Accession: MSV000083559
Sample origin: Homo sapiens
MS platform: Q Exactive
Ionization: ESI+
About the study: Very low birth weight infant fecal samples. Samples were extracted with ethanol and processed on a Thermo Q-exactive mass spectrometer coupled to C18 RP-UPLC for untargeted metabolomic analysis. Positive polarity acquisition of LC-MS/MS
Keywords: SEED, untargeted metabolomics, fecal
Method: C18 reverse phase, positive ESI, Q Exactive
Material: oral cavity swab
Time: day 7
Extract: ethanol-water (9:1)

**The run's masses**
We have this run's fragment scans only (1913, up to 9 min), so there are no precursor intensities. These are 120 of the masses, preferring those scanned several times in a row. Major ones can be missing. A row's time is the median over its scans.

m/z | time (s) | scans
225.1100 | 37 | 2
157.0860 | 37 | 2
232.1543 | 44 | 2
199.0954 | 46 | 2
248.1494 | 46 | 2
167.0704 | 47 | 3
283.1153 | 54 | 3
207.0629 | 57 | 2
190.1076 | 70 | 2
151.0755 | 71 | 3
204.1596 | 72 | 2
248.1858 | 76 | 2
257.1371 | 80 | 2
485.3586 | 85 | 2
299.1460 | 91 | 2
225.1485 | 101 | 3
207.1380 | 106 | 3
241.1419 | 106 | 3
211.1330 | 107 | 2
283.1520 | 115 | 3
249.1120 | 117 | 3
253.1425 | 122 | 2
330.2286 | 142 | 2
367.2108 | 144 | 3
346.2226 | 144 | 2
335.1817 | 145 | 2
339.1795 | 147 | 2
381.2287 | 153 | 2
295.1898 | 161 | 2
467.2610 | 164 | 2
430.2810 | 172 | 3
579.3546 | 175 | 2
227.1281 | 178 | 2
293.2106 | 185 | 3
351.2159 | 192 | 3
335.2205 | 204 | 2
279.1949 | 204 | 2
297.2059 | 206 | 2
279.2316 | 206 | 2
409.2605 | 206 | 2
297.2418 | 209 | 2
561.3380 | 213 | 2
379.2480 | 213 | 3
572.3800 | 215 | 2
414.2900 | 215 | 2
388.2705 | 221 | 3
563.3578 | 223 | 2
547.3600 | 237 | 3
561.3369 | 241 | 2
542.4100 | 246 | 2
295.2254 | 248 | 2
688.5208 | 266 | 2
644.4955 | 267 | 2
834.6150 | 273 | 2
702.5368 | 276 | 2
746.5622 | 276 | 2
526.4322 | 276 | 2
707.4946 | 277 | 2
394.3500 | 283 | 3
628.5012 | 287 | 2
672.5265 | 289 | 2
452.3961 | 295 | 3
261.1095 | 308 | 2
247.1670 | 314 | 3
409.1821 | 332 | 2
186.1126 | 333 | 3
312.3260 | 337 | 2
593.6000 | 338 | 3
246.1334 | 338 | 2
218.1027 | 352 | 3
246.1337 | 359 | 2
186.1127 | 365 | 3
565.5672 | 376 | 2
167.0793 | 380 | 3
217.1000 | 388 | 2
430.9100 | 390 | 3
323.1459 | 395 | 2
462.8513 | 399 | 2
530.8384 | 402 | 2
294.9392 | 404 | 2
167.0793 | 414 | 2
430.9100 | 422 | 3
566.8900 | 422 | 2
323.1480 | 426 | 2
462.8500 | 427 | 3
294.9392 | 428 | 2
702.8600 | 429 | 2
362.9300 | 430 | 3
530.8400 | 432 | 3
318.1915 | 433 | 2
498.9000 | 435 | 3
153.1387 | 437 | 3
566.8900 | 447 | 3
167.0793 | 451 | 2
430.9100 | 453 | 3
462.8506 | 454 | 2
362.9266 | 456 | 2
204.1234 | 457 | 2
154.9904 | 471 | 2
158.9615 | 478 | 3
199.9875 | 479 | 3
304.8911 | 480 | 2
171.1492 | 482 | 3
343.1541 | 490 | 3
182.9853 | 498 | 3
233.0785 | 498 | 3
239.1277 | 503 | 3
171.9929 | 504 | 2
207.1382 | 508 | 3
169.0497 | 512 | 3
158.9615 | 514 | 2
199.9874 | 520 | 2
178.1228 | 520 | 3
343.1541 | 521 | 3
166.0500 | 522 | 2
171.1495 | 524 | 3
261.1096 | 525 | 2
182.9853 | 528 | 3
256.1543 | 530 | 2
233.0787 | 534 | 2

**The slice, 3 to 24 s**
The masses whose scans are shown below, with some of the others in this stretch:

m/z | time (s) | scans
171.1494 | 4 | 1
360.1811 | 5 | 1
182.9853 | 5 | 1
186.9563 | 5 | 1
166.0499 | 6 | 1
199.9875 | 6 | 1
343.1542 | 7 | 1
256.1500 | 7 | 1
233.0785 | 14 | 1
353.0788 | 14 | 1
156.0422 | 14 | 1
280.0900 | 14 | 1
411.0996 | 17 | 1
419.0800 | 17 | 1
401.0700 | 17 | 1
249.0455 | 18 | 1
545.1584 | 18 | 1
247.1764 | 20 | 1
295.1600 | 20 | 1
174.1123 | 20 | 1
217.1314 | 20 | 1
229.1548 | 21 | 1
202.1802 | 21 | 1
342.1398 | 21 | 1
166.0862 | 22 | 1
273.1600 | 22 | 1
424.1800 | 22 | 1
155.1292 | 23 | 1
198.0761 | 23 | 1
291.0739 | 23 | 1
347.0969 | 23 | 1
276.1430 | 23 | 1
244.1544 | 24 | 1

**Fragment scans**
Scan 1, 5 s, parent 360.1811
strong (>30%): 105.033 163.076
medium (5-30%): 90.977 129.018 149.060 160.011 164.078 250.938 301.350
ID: Likely formula C20H22O5 ([M+NH4]+, ion C20H26NO5+). Likely class: Benzene and substituted derivatives.

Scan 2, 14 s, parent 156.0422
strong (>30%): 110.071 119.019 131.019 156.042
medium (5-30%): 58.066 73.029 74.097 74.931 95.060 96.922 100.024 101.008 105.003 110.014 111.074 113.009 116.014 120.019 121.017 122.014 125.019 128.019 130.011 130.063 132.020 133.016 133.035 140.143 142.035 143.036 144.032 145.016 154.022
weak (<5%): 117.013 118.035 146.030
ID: Precursor loses H3PO4 to 58.066. Ion formula probably C3H11NO4P+. The call may need more than this one scan. Some main peaks are unassigned, so the spectrum may be mixed.

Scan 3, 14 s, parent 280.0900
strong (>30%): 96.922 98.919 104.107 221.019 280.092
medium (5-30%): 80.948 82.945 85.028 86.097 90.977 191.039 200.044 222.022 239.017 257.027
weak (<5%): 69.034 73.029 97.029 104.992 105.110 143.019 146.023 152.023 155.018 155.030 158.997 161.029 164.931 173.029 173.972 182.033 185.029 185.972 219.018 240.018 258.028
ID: Low-mass fragments fit 86.097 C5H12N+, 85.028 C4H5O2+. Commonly read as 86.097 (leucine or isoleucine immonium), though other structures fit.

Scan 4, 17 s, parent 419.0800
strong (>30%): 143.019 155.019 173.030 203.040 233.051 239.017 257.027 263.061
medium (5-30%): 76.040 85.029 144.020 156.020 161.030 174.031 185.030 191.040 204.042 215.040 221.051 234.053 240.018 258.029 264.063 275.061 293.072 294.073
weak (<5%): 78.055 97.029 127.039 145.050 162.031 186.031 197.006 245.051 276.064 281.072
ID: Precursor loses C6H10O5 to 257.027, C6H12O6 to 239.017. Low-mass fragments fit 85.029 C4H5O2+, 76.040 C2H6NO2+.

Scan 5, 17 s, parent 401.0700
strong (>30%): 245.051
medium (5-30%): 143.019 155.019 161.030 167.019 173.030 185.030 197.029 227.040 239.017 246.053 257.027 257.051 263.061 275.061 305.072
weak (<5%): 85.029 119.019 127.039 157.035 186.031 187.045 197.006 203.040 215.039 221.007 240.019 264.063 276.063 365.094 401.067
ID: Precursor loses C6H10O5 to 239.017. Formula candidates: C10H18N4O11P+, score 0.12.

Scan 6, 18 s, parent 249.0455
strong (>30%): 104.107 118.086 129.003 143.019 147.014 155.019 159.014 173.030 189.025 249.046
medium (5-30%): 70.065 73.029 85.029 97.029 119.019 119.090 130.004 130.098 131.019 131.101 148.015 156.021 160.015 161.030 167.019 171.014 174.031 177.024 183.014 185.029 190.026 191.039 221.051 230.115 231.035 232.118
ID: Precursor loses CO to 221.051, C2H4O2 to 189.025, CH2O2 + H2O to 185.029.

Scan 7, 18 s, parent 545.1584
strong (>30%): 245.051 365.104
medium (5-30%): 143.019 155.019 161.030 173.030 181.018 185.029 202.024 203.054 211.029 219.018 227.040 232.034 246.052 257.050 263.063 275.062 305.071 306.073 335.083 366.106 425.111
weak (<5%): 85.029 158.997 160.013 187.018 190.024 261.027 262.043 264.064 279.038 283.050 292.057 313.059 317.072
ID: Formula candidates: C26H29N2O9S+, score 0.13.

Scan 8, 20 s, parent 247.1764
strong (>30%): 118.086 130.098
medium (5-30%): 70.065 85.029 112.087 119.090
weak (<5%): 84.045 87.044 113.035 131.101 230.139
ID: Low-mass fragments fit 130.098 C5H12N3O+, 118.086 C5H12NO2+, 112.087 C5H10N3+, 70.065 C4H8N+. Formula candidates: C10H23N4O3+, score 0.21.

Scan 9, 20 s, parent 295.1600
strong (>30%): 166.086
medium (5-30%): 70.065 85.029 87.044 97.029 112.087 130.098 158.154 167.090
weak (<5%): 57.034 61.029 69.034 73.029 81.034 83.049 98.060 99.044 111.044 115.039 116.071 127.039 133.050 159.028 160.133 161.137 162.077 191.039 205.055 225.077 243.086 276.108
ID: Low-mass fragments fit 130.098 C5H12N3O+, 112.087 C5H10N3+, 87.044 C4H7O2+, 85.029 C4H5O2+, 70.065 C4H8N+.

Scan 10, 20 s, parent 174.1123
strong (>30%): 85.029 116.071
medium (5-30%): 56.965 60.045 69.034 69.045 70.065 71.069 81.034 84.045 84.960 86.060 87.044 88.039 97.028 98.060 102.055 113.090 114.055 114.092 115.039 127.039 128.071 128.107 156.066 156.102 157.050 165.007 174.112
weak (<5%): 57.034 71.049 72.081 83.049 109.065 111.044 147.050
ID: Ion formula C8H16NO3+; adduct and structure open.

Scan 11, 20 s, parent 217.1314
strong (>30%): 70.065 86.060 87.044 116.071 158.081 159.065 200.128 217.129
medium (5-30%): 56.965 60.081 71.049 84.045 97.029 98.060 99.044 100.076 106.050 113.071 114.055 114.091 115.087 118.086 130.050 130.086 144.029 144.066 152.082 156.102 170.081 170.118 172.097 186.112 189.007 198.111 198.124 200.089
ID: Low-mass fragments fit 158.081 C7H12NO3+, 118.086 C5H12NO2+, 116.071 C5H10NO2+, 86.060 C4H8NO+, 70.065 C4H8N+. Commonly read as 70.065 (proline immonium), though other structures fit.

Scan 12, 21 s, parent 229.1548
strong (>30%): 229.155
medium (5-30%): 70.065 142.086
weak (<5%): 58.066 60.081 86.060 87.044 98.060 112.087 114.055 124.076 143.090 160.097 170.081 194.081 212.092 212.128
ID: Ion formula C11H21N2O3+; adduct and structure open.

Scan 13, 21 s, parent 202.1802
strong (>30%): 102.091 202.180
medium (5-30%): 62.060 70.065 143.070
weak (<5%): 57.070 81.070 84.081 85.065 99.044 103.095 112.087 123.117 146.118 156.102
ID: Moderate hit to 4-Hydroxy-1-(2-hydroxyethyl)-2,2,6,6-tetramethylpiperidine, CC1(C)CC(O)CC(C)(C)N1CCO; C11H23NO2 as [M+H]+. The formula is firmer than the structure.

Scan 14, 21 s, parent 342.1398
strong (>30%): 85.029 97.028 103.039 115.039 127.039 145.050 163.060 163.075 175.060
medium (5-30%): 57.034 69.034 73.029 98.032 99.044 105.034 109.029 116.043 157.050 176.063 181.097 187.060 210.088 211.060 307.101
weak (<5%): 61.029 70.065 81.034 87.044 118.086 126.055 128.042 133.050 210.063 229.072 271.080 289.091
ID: Likely formula C12H20O10 ([M+NH4]+, ion C12H24NO10+).

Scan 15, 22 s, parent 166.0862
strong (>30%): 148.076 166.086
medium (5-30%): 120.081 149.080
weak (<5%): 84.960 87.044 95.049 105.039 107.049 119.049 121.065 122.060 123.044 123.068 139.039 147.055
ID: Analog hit: 2-Aminobenzoic acid | Nc1ccccc1C(=O)O | [M+H]+ | delta +28.0313 | +C2H4. (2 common, 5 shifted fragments) So [M+H]+ of C9H11NO2. The formula is firmer than the structure.

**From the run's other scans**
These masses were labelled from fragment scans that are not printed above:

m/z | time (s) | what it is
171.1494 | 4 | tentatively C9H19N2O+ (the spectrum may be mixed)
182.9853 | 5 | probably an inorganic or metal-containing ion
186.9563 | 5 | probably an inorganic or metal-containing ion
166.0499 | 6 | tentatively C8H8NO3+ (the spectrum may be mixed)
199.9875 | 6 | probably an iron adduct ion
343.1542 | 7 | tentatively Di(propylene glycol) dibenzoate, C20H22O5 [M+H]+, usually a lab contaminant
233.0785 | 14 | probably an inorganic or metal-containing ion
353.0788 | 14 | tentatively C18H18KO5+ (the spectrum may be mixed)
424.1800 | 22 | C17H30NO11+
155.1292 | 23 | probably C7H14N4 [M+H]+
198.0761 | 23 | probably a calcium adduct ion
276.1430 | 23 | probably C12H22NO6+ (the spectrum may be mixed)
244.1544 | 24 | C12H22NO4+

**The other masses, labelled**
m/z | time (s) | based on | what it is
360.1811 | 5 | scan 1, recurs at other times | probably C20H22O5 [M+NH4]+ (perhaps background, or a peak's tail)
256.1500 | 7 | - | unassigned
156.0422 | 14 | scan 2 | tentatively C3H11NO4P+ (the spectrum may be mixed)
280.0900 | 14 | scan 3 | unassigned
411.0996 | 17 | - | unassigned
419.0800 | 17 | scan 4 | unassigned
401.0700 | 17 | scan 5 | unassigned
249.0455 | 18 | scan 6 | unassigned
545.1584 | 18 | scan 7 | unassigned
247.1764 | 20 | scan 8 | unassigned
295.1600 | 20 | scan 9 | unassigned
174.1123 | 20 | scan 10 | C8H16NO3+
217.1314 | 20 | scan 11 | unassigned
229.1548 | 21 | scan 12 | C11H21N2O3+
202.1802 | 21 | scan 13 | tentatively 4-Hydroxy-1-(2-hydroxyethyl)-2,2,6,6-tetramethylpiperidine or an isomer, C11H23NO2 [M+H]+, usually a lab contaminant
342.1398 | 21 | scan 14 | probably C12H20O10 [M+NH4]+
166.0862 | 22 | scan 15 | probably C9H11NO2 [M+H]+
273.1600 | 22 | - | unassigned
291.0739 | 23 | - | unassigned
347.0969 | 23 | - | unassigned